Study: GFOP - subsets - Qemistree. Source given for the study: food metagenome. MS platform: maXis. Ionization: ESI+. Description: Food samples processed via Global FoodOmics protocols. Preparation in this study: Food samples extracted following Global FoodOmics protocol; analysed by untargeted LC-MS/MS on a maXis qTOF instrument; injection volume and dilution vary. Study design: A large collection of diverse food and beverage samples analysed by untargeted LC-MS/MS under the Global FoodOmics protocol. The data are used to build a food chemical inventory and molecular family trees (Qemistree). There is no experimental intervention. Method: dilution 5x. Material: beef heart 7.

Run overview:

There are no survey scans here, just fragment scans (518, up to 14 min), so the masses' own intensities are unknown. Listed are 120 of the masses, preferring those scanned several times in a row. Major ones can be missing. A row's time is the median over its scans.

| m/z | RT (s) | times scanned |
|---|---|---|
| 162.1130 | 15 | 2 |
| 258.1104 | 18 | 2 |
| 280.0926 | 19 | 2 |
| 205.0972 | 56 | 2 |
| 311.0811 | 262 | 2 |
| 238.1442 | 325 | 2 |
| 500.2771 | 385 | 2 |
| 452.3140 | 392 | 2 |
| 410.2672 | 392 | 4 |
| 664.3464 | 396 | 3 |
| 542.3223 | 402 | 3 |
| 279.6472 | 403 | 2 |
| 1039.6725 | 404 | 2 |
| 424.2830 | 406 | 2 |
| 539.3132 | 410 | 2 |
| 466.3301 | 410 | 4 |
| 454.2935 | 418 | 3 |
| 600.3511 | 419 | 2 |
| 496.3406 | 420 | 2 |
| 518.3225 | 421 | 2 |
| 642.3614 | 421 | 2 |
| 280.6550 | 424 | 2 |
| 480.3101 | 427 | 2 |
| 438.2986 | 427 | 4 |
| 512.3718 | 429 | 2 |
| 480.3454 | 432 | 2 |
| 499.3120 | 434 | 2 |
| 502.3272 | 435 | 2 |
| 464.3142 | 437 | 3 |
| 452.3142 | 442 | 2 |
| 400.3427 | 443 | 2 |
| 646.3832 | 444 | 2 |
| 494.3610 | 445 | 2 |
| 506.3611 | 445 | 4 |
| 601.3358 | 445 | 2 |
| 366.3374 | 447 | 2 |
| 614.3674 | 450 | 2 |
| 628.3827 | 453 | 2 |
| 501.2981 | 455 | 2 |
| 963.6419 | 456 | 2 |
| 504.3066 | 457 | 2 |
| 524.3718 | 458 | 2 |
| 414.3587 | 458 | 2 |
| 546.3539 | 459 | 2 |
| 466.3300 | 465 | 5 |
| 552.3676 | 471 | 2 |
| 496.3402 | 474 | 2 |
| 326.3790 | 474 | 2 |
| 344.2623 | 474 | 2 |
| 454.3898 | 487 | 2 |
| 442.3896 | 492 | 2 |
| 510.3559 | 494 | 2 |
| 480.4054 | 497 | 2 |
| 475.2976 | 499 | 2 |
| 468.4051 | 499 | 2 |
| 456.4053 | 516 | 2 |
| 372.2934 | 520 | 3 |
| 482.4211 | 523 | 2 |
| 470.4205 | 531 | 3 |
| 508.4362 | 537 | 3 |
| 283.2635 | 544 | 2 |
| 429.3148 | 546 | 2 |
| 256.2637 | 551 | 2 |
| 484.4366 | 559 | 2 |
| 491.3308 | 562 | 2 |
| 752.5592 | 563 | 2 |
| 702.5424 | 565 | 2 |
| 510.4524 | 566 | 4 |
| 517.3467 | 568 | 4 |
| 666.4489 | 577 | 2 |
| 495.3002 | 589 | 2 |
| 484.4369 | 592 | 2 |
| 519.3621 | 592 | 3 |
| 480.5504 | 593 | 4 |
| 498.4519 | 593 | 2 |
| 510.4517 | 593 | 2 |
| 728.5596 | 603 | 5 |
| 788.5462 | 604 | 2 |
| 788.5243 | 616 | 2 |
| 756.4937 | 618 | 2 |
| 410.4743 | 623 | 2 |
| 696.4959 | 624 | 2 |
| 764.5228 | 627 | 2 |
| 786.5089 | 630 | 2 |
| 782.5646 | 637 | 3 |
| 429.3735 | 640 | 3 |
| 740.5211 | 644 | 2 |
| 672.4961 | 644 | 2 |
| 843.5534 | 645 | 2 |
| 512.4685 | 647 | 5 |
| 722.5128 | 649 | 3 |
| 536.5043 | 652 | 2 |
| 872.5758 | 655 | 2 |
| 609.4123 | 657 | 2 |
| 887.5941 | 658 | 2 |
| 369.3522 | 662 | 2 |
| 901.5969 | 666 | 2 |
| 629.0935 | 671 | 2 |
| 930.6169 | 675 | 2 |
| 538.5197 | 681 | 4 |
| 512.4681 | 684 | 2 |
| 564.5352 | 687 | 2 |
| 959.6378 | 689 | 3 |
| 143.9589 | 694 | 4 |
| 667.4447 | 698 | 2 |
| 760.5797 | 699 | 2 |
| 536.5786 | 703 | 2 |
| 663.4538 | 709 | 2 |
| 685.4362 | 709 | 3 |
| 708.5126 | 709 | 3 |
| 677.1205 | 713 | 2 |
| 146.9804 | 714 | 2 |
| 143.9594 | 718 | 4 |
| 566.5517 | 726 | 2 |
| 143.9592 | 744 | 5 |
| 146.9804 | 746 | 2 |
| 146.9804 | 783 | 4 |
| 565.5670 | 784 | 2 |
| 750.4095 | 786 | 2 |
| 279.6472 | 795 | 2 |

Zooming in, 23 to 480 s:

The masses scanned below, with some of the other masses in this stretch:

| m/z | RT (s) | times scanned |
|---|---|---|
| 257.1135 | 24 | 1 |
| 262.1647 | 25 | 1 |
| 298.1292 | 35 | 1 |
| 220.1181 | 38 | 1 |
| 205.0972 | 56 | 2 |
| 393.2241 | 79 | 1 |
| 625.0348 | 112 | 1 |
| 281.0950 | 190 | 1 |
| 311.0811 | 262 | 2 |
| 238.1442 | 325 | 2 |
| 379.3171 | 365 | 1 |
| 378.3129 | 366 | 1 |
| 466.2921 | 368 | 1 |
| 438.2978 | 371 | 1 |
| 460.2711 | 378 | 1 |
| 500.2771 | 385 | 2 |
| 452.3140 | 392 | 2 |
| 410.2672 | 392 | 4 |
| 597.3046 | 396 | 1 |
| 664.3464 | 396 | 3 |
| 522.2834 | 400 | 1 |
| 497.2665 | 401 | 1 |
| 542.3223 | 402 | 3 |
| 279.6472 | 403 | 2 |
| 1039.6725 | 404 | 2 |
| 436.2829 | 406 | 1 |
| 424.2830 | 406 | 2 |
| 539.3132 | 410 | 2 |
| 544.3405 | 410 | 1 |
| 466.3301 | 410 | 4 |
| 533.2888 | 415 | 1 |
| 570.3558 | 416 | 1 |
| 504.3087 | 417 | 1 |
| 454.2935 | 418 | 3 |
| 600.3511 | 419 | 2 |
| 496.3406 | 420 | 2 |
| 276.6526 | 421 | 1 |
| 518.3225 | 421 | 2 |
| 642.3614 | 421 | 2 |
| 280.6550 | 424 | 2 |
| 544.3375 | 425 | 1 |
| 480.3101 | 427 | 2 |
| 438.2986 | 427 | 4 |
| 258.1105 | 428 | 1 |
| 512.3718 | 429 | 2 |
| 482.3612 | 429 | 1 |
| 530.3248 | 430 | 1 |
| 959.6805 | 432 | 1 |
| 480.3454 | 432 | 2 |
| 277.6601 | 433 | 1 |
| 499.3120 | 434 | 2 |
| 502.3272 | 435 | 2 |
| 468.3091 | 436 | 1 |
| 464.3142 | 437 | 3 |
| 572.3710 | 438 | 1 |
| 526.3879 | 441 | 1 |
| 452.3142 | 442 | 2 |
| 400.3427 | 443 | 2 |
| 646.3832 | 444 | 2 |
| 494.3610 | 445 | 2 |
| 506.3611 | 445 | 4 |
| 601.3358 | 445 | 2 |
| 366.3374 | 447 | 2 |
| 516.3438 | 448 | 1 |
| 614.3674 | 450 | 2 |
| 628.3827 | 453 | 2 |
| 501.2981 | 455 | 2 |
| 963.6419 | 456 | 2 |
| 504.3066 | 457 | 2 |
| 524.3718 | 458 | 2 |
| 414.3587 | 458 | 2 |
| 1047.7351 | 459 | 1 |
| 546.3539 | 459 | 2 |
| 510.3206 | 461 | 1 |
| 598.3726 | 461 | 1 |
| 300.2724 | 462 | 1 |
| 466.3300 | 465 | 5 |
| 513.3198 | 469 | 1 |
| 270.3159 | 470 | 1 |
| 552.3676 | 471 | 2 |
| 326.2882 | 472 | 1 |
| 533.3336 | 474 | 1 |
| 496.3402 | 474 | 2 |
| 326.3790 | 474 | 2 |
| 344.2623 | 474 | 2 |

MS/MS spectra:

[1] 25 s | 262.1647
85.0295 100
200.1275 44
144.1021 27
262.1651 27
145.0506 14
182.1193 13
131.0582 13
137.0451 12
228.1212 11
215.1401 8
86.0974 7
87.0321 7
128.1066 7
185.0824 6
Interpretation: Lipid: CAR 5:0;O (C12H23NO5, [M+H]+).
Annotated peaks: 85.0295 = C4H5O2+; 86.0974 = C5H12N+; 128.1066 = C7H14NO+; 137.0451 = C4H9O5+; 144.1021 = C7H14NO2+; 145.0506 = C6H9O4+; 182.1193 = C10H16NO2+; 185.0824 = C9H13O4+; 262.1651 = C12H24NO5+ (precursor)

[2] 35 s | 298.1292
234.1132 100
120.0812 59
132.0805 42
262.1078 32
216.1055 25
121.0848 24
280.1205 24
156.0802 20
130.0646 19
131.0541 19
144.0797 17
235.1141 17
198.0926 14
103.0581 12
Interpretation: Ion formula probably C14H20NO6+. This spectrum alone may not be enough to confirm it.
Possible structures for C14H19NO6 [M+H]+ (probability): O=C(O)C(Cc1ccccc1)NCC1(O)OCC(O)C1O (0.12); O=C(O)C(Cc1ccccc1)NCC(=O)C(O)C(O)CO (0.05); none of these (0.83)
Annotated peaks: 120.0812 = C8H10N+; 132.0805 = C9H10N+; 198.0926 = C13H12NO+; 234.1132 = C13H16NO3+; 262.1078 = C14H16NO4+

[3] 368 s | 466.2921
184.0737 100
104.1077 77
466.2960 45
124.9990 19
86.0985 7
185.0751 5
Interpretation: Fragments are those of a lysophosphatidylcholine. Mass fits LPC 14:1, C22H44NO7P, as [M+H]+. Double-bond position and branching are not determined.
Annotated peaks: 104.1077 = C5H14NO+; 466.2960 = C22H45NO7P+ (precursor)

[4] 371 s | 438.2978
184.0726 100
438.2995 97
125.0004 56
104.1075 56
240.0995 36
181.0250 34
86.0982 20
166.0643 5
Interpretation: Ion C21H45NO6P+, likely [M+H]+ of C21H44NO6P; structure open.

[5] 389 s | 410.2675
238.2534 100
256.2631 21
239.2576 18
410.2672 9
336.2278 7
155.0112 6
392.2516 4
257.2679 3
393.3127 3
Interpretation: Ranked ion formulas (unconfirmed): C19H41NO6P+, score 0.36.

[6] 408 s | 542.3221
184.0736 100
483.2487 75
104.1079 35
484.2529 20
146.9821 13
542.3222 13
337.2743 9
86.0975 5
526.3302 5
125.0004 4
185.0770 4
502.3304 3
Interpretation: The ion is C26H50NNaO7P+. Class: Glycerophospholipids.
Annotated peaks: 86.0975 = C5H12N+; 104.1079 = C5H14NO+; 146.9821 = C2H5NaO4P+; 337.2743 = C21H37O3+; 483.2487 = C23H41NaO7P+; 542.3222 = C26H50NNaO7P+ (precursor)

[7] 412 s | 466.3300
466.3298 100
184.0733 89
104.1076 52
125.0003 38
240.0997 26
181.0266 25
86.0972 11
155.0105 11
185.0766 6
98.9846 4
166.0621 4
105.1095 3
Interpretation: Ion C23H49NO6P+, likely [M+H]+ of C23H48NO6P; structure open. Class: Glycerophospholipids.
Annotated peaks: 86.0972 = C5H12N+; 98.9846 = H4O4P+; 104.1076 = C5H14NO+; 125.0003 = C2H6O4P+; 155.0105 = C3H8O5P+; 181.0266 = C5H10O5P+; 240.0997 = C8H19NO5P+; 466.3298 = C23H49NO6P+ (precursor)

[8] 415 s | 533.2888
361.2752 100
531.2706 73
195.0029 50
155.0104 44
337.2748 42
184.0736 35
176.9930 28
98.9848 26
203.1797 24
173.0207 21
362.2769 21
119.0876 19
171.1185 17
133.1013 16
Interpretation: By mass alone: 133.1013 C10H13+.

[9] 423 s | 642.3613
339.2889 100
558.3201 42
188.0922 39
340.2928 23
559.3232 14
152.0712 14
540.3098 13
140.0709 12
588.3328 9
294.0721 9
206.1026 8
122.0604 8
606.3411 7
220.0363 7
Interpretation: Ion formula probably C29H57NO12P+. This ion alone may not settle the call.

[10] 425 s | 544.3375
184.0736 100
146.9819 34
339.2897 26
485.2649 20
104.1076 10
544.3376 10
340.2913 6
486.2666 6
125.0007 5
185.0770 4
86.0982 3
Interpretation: The ion is C26H52NNaO7P+.
Annotated peaks: 104.1076 = C5H14NO+; 146.9819 = C2H5NaO4P+; 485.2649 = C23H43NaO7P+; 544.3376 = C26H52NNaO7P+ (precursor)

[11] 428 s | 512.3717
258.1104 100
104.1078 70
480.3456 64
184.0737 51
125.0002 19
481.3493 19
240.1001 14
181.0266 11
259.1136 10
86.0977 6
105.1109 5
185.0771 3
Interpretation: Ion C25H55NO7P+, likely [M+H]+ of C25H54NO7P; structure open.
Possible structures for C25H54NO7P [M+H]+ (probability): 1-O-(2-methoxyhexadecyl)-glycerol-3-phosphocholine, CCCCCCCCCCCCCCC(COCC(O)COP(=O)([O-])OCC[N+](C)(C)C)OC (0.23); CCCCCCCCCCCCCCCC(OC)OCC(O)COP(=O)([O-])OCC[N+](C)(C)C (in silico) (0.13); none of these (0.64)
Annotated peaks: 86.0977 = C5H12N+; 104.1078 = C5H14NO+; 125.0002 = C2H6O4P+; 181.0266 = C5H10O5P+; 240.1001 = C8H19NO5P+; 258.1104 = C8H21NO6P+; 480.3456 = C24H51NO6P+

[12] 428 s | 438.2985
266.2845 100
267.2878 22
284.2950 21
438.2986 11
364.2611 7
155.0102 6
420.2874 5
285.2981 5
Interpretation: The ion is C21H45NO6P+.
Annotated peaks: 155.0102 = C3H8O5P+; 266.2845 = C18H36N+; 438.2986 = C21H45NO6P+ (precursor)

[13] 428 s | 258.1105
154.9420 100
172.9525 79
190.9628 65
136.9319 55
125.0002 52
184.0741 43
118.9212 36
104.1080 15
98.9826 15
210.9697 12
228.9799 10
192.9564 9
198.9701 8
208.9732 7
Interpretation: Ion formula probably C8H21NO6P+. Some main peaks are unassigned, so the spectrum may be mixed.

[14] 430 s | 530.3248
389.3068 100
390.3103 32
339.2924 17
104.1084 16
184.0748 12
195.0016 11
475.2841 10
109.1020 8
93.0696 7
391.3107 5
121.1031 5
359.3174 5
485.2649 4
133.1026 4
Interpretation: The ion is C27H49NO7P+.
Annotated peaks: 93.0696 = C7H9+; 104.1084 = C5H14NO+; 109.1020 = C8H13+; 133.1026 = C10H13+; 339.2924 = C24H37N+•; 359.3174 = C21H43O4+; 389.3068 = C25H41O3+; 475.2841 = C24H44O7P+

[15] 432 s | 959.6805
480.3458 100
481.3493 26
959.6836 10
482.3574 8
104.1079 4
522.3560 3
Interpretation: Ion formula probably C48H101N2O12P2+.
Annotated peaks: 104.1079 = C5H14NO+; 480.3458 = C24H51NO6P+; 959.6836 = C48H101N2O12P2+ (precursor)

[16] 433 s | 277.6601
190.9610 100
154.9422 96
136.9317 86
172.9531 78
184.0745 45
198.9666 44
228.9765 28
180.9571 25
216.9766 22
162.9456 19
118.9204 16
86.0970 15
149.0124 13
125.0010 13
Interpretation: Likely inorganic or metal-containing ion.

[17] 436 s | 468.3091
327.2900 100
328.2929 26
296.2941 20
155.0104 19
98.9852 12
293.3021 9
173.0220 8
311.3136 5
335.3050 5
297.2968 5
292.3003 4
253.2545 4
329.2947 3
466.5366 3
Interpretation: Lipid: LPE 17:0 (C22H46NO7P, [M+H]+).
Annotated peaks: 98.9852 = H4O4P+; 155.0104 = C3H8O5P+; 173.0220 = C3H10O6P+; 292.3003 = C20H38N+; 327.2900 = C20H39O3+

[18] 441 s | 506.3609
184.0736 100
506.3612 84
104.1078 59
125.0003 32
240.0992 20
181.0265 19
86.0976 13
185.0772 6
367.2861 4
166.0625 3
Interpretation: The ion is C26H53NO6P+.
Annotated peaks: 86.0976 = C5H12N+; 104.1078 = C5H14NO+; 125.0003 = C2H6O4P+; 181.0265 = C5H10O5P+; 506.3612 = C26H53NO6P+ (precursor)

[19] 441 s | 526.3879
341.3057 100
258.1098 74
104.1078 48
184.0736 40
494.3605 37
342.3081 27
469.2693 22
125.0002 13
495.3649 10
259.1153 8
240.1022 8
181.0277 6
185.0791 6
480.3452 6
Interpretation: Ion C26H57NO7P+, likely [M+H]+ of C26H56NO7P; structure open.
Possible structures for C26H56NO7P [M+H]+ (probability): 1-O-(1-hydroxyoctadecyl)-glycero-3-phosphocholine, CCCCCCCCCCCCCCCCCC(O)OCC(O)COP(=O)([O-])OCC[N+](C)(C)C (0.19); CCCCCCCCCCCCCCCCC(OC)OCC(O)COP(=O)([O-])OCC[N+](C)(C)C (in silico) (0.13); none of these (0.68)
Annotated peaks: 104.1078 = C5H14NO+; 125.0002 = C2H6O4P+; 181.0277 = C5H10O5P+; 341.3057 = C21H41O3+

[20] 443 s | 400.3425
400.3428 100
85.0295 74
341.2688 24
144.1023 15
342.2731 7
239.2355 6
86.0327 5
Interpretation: The ion is C23H46NO4+.
Annotated peaks: 85.0295 = C4H5O2+; 144.1023 = C7H14NO2+; 400.3428 = C23H46NO4+ (precursor)

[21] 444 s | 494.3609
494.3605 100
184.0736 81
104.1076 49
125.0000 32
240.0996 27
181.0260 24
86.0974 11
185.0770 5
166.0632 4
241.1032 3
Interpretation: The ion is C25H53NO6P+.
Annotated peaks: 86.0974 = C5H12N+; 104.1076 = C5H14NO+; 125.0000 = C2H6O4P+; 166.0632 = C5H13NO3P+; 181.0260 = C5H10O5P+; 240.0996 = C8H19NO5P+; 494.3605 = C25H53NO6P+ (precursor)

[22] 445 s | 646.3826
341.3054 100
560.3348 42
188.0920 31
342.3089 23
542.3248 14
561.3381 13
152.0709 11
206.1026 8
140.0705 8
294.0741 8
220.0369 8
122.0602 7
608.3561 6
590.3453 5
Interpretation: By mass alone: 152.0709 C8H10NO2+, 122.0602 C7H8NO+.

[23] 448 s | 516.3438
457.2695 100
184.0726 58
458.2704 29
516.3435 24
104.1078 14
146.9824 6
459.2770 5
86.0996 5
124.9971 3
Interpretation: Probably LPC O-17:1, C25H52NO6P, as [M+Na]+. This ion alone may not settle the call.
Annotated peaks: 104.1078 = C5H14NO+; 146.9824 = C2H5NaO4P+; 457.2695 = C22H43NaO6P+; 516.3435 = C25H52NNaO6P+ (precursor)

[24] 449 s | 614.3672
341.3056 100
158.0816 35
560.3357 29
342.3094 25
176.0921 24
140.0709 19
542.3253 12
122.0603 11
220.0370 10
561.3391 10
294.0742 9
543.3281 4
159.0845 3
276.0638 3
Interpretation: By mass alone: 158.0816 C7H12NO3+, 140.0709 C7H10NO2+, 122.0603 C7H8NO+.

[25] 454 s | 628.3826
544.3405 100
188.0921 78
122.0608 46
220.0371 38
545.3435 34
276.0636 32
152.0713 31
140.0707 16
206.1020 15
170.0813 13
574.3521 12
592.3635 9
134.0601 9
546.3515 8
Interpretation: Mass differences fit 3 H2O to 574.3521. By mass alone: 152.0713 C8H10NO2+, 122.0608 C7H8NO+.

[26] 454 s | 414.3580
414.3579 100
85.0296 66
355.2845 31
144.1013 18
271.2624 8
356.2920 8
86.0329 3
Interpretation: Fragments are those of a acylcarnitine. Mass fits CAR 17:0, C24H47NO4, as [M+H]+.
Annotated peaks: 85.0296 = C4H5O2+; 414.3579 = C24H48NO4+ (precursor)

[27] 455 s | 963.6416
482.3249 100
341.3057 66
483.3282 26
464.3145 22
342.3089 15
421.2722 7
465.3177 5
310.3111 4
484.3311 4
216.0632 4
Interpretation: The ion is C46H97N2O14P2+.
Annotated peaks: 310.3111 = C20H40NO+; 341.3057 = C21H41O3+; 464.3145 = C23H47NO6P+

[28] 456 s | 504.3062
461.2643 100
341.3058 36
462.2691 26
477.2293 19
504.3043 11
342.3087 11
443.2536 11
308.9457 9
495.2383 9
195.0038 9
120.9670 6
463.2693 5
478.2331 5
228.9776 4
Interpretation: Probably LPE 18:0, C23H48NO7P, as [M+Na]+. A better scan would help confirm this.
Annotated peaks: 195.0038 = C3H9NaO6P+; 341.3058 = C21H41O3+; 461.2643 = C21H43NaO7P+; 504.3043 = C23H48NNaO7P+ (precursor)

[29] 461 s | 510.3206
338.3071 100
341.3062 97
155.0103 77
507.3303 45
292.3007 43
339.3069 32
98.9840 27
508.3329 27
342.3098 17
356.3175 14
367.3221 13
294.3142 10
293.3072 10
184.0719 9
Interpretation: Ion C24H49NO8P+, likely [M+H]+ of C24H48NO8P; structure open. Class: Glycerophospholipids.
Possible structures for C24H48NO8P [M+H]+ (probability): CCCCCCCCC=CCCCCCCCCNC(COP(=O)(O)OCC(O)CO)C(=O)O (0.48); none of these (0.52)
Annotated peaks: 98.9840 = H4O4P+; 155.0103 = C3H8O5P+; 292.3007 = C20H38N+; 338.3071 = C21H40NO2+; 341.3062 = C21H41O3+; 356.3175 = C21H42NO3+; 367.3221 = C23H43O3+

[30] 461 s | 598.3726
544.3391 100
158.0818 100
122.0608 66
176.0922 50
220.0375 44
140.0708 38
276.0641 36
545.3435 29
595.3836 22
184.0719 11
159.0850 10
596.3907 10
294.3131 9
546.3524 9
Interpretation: By mass alone: 158.0818 C7H12NO3+, 140.0708 C7H10NO2+, 122.0608 C7H8NO+.

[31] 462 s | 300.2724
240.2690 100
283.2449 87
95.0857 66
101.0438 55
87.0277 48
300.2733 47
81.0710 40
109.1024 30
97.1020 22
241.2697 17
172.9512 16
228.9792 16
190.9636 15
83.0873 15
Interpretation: By mass alone: 97.1020 C7H13+, 95.0857 C7H11+.

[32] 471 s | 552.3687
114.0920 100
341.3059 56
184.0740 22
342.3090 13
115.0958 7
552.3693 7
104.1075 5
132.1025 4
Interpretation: Tentatively CCCCCCCCCCCCCCCCCC(=O)OCC(O)COP(=O)(O)OCCNC(=O)CCC or a related isomer (C27H54NO8P, [M+H]+).
Annotated peaks: 104.1075 = C5H14NO+; 114.0920 = C6H12NO+; 132.1025 = C6H14NO2+; 341.3059 = C21H41O3+; 552.3693 = C27H55NO8P+ (precursor)

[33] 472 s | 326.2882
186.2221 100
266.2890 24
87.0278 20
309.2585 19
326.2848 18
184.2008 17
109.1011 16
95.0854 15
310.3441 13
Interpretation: Ranked ion formulas (unconfirmed): C20H40NS+, score 0.08. By mass alone: 109.1011 C8H13+.

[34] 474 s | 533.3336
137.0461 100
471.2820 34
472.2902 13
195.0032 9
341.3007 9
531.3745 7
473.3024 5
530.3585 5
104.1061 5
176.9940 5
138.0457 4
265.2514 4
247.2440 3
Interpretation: Ion formula probably C28H45N4O6+.
Annotated peaks: 473.3024 = C27H41N2O5+

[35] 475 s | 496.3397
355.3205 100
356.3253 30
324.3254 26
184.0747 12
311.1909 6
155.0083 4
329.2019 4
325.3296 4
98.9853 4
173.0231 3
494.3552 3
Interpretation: The ion is C24H51NO7P+. A better scan would help confirm this.

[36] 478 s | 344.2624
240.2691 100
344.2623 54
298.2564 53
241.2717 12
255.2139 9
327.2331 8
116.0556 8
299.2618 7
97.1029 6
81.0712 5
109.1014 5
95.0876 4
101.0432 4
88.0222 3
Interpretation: Ion C19H38NO2S+, likely [M+H]+ of C19H37NO2S; structure open. Class: Carboxylic acids and derivatives.
Possible structures for C19H37NO2S [M+H]+ (probability): CCCCCCCCCCCCCCCC1NC(C(=O)O)CS1 (in silico) (0.21); none of these (0.79)
Annotated peaks: 81.0712 = C6H9+; 109.1014 = C8H13+; 240.2691 = C16H34N+; 344.2623 = C19H38NO2S+ (precursor)

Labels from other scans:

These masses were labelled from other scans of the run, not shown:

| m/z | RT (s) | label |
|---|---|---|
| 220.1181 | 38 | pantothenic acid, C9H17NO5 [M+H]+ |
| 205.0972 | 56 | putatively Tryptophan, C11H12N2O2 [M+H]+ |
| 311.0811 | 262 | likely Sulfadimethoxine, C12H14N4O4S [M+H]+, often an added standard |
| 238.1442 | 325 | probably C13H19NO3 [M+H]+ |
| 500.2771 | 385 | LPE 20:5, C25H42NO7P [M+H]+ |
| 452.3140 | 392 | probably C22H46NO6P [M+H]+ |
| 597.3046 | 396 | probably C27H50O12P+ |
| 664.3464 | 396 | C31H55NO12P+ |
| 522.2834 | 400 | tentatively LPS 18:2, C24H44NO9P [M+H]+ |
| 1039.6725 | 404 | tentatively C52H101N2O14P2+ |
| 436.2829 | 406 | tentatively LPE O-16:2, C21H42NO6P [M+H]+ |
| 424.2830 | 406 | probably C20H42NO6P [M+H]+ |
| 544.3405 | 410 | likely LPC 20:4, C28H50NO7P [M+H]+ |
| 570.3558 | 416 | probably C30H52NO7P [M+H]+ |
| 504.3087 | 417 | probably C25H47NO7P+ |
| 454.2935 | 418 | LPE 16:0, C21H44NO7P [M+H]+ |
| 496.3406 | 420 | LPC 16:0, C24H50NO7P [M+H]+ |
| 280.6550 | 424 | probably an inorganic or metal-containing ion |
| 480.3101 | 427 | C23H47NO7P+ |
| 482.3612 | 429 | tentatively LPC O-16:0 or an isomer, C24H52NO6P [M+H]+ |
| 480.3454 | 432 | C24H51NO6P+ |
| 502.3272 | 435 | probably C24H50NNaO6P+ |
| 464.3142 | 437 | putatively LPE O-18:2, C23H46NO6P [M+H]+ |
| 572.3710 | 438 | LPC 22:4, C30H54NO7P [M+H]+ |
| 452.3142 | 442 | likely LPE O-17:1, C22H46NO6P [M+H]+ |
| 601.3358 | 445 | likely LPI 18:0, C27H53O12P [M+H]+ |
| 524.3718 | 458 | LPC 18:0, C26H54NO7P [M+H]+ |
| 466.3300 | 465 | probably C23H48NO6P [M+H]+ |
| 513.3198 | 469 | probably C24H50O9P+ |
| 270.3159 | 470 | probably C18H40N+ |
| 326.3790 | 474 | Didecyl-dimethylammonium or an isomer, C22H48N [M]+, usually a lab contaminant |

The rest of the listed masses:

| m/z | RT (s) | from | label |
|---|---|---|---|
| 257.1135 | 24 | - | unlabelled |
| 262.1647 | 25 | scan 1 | CAR 5:0;O, C12H23NO5 [M+H]+ |
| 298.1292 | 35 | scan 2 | tentatively C14H20NO6+ |
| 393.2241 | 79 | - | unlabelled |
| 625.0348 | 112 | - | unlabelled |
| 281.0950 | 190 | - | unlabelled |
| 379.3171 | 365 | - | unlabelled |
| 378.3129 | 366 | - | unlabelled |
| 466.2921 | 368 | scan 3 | LPC 14:1, C22H44NO7P [M+H]+ |
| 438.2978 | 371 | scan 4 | probably C21H44NO6P [M+H]+ |
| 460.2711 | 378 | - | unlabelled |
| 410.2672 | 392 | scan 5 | unlabelled |
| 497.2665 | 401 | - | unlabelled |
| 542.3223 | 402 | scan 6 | C26H50NNaO7P+ |
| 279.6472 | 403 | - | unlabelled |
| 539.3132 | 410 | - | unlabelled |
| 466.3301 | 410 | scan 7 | probably C23H48NO6P [M+H]+ |
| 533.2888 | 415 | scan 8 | unlabelled |
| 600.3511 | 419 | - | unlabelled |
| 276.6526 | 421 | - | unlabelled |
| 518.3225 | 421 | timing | probably [M+Na]+ of the molecule that gives 496.3406 (LPC 16:0) |
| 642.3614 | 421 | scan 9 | tentatively C29H57NO12P+ |
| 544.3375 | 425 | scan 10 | C26H52NNaO7P+ |
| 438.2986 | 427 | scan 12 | C21H45NO6P+ |
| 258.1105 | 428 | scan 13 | tentatively C8H21NO6P+ (the spectrum may be mixed) |
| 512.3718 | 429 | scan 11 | probably C25H54NO7P [M+H]+ |
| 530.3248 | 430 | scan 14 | C27H49NO7P+ |
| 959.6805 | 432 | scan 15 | tentatively C48H101N2O12P2+ |
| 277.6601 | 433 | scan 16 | probably an inorganic or metal-containing ion |
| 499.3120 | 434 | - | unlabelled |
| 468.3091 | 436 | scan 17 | LPE 17:0, C22H46NO7P [M+H]+ |
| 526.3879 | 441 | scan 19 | probably C26H56NO7P [M+H]+ |
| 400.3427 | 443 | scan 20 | C23H46NO4+ |
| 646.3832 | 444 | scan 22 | unlabelled |
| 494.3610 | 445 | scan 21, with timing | probably [M+H]+ of the molecule that gives 516.3438 (likely LPC O-17:1) |
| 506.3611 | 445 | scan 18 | C26H53NO6P+ |
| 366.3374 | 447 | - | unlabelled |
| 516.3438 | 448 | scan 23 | likely LPC O-17:1, C25H52NO6P [M+Na]+ |
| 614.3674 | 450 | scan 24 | unlabelled |
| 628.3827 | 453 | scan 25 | unlabelled |
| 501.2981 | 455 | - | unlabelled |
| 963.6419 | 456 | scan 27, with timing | probably [2M+H]+ of the molecule that gives 504.3066 (likely LPE 18:0) |
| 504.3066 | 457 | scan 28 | likely LPE 18:0, C23H48NO7P [M+Na]+ |
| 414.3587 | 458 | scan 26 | CAR 17:0, C24H47NO4 [M+H]+ |
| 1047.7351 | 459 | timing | probably [2M+H]+ of the molecule that gives 524.3718 (LPC 18:0) |
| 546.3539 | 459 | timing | probably [M+Na]+ of the molecule that gives 524.3718 (LPC 18:0) |
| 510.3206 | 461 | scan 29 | probably C24H48NO8P [M+H]+ |
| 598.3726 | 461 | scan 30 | unlabelled |
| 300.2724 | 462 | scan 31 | unlabelled |
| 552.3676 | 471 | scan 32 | tentatively CCCCCCCCCCCCCCCCCC(=O)OCC(O)COP(=O)(O)OCCNC(=O)CCC or an isomer, C27H54NO8P [M+H]+ |
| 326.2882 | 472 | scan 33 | unlabelled |
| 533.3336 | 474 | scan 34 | tentatively C28H45N4O6+ |
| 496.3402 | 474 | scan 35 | probably C24H51NO7P+ |
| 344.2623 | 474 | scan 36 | probably C19H37NO2S [M+H]+ |

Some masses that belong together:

- At 420 s, 2 masses probably come from one molecule, LPC 16:0 (C24H50NO7P): 496.3406 [M+H]+ and 518.3225 [M+Na]+.
- At 448 s, 2 masses probably come from one molecule, likely LPC O-17:1 (C25H52NO6P): 516.3438 [M+Na]+ and 494.3610 [M+H]+.
- At 457 s, 2 masses probably come from one molecule, likely LPE 18:0 (C23H48NO7P): 504.3066 [M+Na]+ and 963.6419 [2M+H]+.
- At 458 s, 3 masses probably come from one molecule, LPC 18:0 (C26H54NO7P): 524.3718 [M+H]+, 546.3539 [M+Na]+ and 1047.7351 [2M+H]+.